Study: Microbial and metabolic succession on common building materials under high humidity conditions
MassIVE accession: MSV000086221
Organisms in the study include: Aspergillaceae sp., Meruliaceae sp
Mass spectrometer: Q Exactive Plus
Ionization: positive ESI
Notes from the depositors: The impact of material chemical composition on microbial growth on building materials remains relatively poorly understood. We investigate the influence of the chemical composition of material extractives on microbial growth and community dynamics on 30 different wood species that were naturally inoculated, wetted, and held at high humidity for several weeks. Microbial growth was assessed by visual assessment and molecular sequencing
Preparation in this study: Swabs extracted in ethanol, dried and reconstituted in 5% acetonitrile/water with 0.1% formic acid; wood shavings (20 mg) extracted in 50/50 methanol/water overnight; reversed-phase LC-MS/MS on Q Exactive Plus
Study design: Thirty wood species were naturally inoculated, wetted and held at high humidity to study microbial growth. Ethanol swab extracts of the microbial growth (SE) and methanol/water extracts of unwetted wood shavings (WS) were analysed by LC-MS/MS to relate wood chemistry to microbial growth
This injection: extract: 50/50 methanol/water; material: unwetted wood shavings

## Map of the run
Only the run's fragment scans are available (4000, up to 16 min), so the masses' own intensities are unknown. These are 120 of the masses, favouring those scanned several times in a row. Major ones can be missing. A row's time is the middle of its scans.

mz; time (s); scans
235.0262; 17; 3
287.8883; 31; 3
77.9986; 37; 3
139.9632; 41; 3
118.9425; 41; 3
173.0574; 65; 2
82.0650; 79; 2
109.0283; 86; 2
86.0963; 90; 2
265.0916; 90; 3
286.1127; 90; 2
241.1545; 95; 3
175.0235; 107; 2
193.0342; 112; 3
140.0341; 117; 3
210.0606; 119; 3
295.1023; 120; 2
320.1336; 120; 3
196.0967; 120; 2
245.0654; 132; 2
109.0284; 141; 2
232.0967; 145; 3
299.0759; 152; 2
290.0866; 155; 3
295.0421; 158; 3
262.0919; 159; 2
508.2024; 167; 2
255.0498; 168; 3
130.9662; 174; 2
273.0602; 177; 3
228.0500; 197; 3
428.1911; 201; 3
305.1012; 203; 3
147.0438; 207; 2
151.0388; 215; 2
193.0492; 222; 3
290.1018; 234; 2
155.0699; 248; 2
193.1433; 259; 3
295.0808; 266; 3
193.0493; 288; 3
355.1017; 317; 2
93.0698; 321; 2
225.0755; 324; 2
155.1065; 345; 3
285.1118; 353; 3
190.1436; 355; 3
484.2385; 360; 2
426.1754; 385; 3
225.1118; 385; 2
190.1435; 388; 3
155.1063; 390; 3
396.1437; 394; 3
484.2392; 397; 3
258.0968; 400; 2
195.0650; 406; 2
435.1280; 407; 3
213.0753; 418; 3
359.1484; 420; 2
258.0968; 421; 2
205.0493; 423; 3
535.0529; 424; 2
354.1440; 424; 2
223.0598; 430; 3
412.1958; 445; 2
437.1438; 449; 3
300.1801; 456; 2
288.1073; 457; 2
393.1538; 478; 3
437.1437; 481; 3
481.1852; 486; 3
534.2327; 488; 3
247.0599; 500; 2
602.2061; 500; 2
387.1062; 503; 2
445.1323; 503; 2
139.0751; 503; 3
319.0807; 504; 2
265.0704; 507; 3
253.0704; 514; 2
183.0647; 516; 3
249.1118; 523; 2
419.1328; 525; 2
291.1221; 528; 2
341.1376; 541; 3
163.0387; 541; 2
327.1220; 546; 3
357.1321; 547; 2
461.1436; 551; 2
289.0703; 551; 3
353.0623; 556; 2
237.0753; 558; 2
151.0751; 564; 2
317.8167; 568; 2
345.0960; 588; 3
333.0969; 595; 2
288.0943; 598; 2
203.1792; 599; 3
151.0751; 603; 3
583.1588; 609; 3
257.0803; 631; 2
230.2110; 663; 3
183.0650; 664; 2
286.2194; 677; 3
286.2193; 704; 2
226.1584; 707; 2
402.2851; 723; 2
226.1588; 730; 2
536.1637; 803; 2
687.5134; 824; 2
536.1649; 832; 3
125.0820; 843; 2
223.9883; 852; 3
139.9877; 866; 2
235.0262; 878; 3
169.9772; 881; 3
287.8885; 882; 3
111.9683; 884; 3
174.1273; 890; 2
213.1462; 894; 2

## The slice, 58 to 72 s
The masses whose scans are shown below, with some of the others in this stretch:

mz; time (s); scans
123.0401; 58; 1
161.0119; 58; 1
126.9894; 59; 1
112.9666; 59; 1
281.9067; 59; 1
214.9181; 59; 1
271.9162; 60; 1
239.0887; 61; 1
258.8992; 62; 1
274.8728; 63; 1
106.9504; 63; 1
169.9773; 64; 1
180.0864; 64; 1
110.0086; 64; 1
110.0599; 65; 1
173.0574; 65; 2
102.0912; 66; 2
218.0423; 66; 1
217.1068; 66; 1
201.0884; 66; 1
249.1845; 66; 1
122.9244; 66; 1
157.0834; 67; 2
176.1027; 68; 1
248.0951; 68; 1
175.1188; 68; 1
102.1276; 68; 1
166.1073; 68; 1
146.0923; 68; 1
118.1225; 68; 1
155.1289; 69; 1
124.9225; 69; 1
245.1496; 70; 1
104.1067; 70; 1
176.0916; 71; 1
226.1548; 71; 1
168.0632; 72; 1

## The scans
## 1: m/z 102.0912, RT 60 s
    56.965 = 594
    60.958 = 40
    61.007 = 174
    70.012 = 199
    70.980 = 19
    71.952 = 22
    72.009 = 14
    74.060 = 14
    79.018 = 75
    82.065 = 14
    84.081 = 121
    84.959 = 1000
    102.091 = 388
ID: Ion formula probably C5H12NO+. Some main peaks are unassigned, so the spectrum may be mixed.

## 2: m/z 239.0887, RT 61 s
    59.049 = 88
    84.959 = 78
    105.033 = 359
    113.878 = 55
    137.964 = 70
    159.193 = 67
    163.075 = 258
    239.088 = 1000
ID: Tentatively Lactone G (AA-DEG), O=C1CCCCC(=O)OCCOCCO1 (C10H16O5, [M+Na]+). This ion alone may not settle the call. Estimated probability 0.57.
Peak assignments:
59.049 C3H7O+
105.033 C7H5O+
163.075 C10H11O2+
239.088 C10H16NaO5+ precursor

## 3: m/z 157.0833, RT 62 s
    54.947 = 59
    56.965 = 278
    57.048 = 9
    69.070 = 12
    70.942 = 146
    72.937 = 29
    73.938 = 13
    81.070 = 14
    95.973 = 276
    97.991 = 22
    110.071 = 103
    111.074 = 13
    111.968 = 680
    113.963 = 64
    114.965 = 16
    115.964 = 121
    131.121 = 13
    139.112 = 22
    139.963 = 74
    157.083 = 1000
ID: Ion formula C6H14NaO3+; adduct and structure open. This ion alone may not settle the call. Some main peaks are unassigned, so the spectrum may be mixed.

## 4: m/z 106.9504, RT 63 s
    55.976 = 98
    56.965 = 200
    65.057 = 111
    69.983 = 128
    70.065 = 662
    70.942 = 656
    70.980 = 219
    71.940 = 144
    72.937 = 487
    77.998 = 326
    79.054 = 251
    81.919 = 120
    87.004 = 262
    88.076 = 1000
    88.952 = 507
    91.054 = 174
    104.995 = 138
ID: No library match. Formula: undetermined.

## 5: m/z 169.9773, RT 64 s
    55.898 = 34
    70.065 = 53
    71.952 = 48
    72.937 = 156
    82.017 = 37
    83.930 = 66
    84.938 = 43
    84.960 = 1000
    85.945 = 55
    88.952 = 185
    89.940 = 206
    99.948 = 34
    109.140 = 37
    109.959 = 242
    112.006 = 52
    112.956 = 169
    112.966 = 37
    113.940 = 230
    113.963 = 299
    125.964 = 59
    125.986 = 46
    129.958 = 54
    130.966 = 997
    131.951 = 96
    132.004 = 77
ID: Likely inorganic or metal-containing ion. Estimated probability 0.65.

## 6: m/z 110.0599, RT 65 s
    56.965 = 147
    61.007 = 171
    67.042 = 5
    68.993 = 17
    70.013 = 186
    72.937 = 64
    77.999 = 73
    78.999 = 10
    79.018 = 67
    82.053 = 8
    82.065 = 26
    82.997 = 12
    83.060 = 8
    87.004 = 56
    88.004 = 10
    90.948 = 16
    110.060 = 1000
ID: Ion formula probably C6H8NO+. May be an in-source fragment.

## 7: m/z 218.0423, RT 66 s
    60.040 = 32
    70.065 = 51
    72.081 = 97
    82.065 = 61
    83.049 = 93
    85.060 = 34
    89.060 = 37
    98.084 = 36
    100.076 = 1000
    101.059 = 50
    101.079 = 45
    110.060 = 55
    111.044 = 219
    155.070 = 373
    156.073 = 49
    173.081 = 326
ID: C6H13KNO5+; most likely C6H13NO5 as [M+K]+. No structure assigned. This ion alone may not settle the call. Estimated probability 0.76.
Peak assignments:
70.065 C4H8N+
72.081 C4H10N+
82.065 C5H8N+
83.049 C5H7O+
100.076 C5H10NO+
101.059 C5H9O2+
110.060 C6H8NO+
111.044 C6H7O2+

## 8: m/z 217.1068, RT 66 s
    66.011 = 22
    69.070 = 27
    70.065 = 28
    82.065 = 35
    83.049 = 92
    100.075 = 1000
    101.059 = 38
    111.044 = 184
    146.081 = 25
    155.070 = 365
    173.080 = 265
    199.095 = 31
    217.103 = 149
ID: Ion formula C10H17O5+; adduct and structure open. A better scan would help confirm this.

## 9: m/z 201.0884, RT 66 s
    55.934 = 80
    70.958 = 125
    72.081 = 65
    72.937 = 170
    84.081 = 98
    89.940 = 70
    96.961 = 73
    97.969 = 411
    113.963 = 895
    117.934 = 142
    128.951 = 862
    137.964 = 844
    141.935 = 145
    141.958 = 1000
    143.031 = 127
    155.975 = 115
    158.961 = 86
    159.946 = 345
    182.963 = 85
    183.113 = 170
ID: Ion formula probably C11H14NaO2+. This ion alone may not settle the call. Some main peaks are unassigned, so the spectrum may be mixed.

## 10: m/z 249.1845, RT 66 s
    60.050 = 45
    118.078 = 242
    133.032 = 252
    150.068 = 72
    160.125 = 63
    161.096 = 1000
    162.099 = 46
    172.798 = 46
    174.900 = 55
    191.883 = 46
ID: C16H25O2+; most likely C16H24O2 as [M+H]+. No structure assigned. Estimated probability 0.74.
Peak assignments:
118.078 C9H10+•
161.096 C11H13O+ (loss of C5H12O)

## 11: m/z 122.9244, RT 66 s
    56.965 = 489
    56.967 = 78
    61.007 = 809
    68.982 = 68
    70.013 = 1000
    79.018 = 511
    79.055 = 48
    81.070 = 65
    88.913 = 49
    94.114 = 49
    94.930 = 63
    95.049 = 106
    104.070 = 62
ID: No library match. Formula: undetermined.

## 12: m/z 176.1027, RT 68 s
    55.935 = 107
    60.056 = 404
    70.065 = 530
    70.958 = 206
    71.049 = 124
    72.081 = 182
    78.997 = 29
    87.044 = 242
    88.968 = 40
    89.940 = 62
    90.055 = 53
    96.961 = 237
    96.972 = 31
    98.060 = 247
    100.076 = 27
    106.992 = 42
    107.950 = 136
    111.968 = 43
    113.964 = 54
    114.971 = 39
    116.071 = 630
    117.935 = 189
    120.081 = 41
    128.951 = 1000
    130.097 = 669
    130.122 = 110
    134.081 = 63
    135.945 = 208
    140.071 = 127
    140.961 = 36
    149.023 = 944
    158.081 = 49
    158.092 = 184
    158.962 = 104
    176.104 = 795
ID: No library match. Formula: undetermined. Precursor loses H2O to 158.092, CH2O2 to 130.097. Low-mass fragments fit 134.081 C5H12NO3+, 130.097 C5H12N3O+, 116.071 C5H10NO2+, 98.060 C5H8NO+, 90.055 C3H8NO2+, 87.044 C4H7O2+, 72.081 C4H10N+, 71.049 C4H7O+, 70.065 C4H8N+. Commonly read as 70.065 (proline immonium), though other structures fit.

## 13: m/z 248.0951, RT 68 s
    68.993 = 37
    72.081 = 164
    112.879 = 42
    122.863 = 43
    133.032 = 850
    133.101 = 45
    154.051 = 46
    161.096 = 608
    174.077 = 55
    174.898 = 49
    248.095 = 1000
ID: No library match. Formula: undetermined. Low-mass fragments fit 133.101 C10H13+, 72.081 C4H10N+.

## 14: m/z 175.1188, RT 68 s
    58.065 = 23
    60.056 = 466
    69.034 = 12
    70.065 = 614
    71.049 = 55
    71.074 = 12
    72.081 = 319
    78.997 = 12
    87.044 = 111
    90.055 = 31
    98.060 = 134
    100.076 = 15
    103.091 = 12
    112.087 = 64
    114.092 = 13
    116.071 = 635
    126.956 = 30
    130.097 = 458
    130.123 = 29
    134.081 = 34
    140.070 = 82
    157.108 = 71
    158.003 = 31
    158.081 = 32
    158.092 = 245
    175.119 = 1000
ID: Level 2: Arginine | C6H14N4O2 | [M+H]+ | N(CCCC(N)C(=O)O)C(=N)N.
Peak assignments:
70.065 C4H8N+
71.049 C4H7O+
72.081 C4H10N+
98.060 C5H8NO+ (loss of CH7N3O)
112.087 C5H10N3+ (loss of CH5NO2)
116.071 C5H10NO2+ (piece *CCCC(N)C(=O)O)
130.097 C5H12N3O+ (loss of CH3NO)
157.108 C6H13N4O+ (loss of H2O)
158.092 C6H12N3O2+ (loss of NH3)
175.119 C6H15N4O2+ precursor

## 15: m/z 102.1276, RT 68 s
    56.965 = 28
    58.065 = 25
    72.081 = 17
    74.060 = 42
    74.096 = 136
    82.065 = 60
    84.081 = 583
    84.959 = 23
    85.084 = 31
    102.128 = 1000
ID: C6H16N+; most likely C6H15N as [M+H]+. No structure assigned.

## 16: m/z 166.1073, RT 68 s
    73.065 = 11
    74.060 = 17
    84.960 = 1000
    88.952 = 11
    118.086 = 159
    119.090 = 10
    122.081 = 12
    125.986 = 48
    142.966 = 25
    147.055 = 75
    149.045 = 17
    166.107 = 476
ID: Ion formula probably C6H16NO4+. This spectrum alone may not be enough to confirm it. Some main peaks are unassigned, so the spectrum may be mixed.

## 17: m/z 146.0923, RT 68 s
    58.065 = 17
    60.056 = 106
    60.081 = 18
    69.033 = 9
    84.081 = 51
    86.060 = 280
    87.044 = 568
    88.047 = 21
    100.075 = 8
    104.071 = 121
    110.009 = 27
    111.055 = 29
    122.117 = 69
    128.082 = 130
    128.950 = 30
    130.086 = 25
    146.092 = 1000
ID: C5H12N3O2+; most likely C5H11N3O2 as [M+H]+. No structure assigned. Estimated probability 0.98.
Candidates for C5H11N3O2 [M+H]+, with the chance of each:
4-guanidinobutanoic acid, NC(N)=NCCCC(=O)O (0.45)
4-(hydrazinylmethylideneamino)butanoic acid, NN=CNCCCC(=O)O (0.17)
other (0.38)
Peak assignments:
86.060 C4H8NO+ (loss of CH4N2O)
87.044 C4H7O2+ (loss of CH5N3)
104.071 C4H10NO2+ (loss of CH2N2)
111.055 C5H7N2O+ (loss of H2O + NH3)
128.082 C5H10N3O+ (loss of H2O)
146.092 C5H12N3O2+ precursor

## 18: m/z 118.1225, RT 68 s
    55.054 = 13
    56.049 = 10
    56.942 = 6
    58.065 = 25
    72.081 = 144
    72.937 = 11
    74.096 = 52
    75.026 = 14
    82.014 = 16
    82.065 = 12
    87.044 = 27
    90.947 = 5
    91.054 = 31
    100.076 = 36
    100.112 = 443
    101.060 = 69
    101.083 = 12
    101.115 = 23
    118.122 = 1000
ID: C6H16NO+; most likely C6H15NO as [M+H]+. No structure assigned. Estimated probability 0.94.
Candidates for C6H15NO [M+H]+, with the chance of each:
N,N-Diethylethanolamine, CCN(CC)CCO (0.36)
3-(ethylamino)butan-2-ol, CCNC(C)C(C)O (0.07)
other (0.57)
Peak assignments:
58.065 C3H8N+ (loss of C3H8O)
72.081 C4H10N+ (loss of C2H6O)
74.096 C4H12N+ (loss of C2H4O)
100.112 C6H14N+ (loss of H2O)
118.122 C6H16NO+ precursor

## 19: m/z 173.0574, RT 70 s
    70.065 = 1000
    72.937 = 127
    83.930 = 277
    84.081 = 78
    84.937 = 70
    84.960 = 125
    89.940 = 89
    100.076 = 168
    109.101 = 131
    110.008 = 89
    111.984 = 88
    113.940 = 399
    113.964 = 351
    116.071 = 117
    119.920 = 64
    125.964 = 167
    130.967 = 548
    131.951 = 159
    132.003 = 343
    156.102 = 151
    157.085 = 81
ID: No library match. Formula: undetermined. Low-mass fragments fit 84.081 C5H10N+, 70.065 C4H8N+. Commonly read as 70.065 (proline immonium), though other structures fit.

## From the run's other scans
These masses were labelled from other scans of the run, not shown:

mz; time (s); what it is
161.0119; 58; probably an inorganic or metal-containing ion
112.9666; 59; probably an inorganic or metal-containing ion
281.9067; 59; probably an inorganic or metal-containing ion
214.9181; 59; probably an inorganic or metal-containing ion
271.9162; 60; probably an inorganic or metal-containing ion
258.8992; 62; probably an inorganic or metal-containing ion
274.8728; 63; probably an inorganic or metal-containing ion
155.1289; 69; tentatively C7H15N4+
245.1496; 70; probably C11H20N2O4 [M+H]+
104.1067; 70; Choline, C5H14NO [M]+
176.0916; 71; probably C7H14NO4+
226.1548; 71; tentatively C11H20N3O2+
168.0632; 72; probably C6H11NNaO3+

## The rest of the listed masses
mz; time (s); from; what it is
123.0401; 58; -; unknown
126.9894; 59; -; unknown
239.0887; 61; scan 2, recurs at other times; tentatively Lactone G (AA-DEG), C10H16O5 [M+Na]+, usually a lab contaminant (perhaps background, or a peak's tail)
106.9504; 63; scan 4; unknown
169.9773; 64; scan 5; probably an inorganic or metal-containing ion
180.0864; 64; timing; probably [M+H]+ of the molecule that gives 218.0423 (C6H13NO5)
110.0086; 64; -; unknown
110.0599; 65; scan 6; tentatively C6H8NO+
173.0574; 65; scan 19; unknown
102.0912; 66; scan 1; tentatively C5H12NO+ (the spectrum may be mixed)
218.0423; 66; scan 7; probably C6H13NO5 [M+K]+
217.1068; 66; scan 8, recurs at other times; probably C10H17O5+ (perhaps background, or a peak's tail)
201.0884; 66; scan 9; tentatively C11H14NaO2+ (the spectrum may be mixed)
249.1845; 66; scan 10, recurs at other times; probably C16H24O2 [M+H]+ (perhaps background, or a peak's tail)
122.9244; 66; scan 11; unknown
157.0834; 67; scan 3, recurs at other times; probably C6H14NaO3+ (the spectrum may be mixed) (perhaps background, or a peak's tail)
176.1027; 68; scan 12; unknown
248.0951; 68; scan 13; unknown
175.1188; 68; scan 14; putatively Arginine, C6H14N4O2 [M+H]+
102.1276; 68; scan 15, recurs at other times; probably C6H15N [M+H]+ (perhaps background, or a peak's tail)
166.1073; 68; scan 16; tentatively C6H16NO4+ (the spectrum may be mixed)
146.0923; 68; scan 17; probably C5H11N3O2 [M+H]+
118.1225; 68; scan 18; probably C6H15NO [M+H]+
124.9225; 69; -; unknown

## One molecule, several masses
- At 66 s, 2 masses probably come from one molecule, C6H13NO5: 218.0423 [M+K]+ and 180.0864 [M+H]+.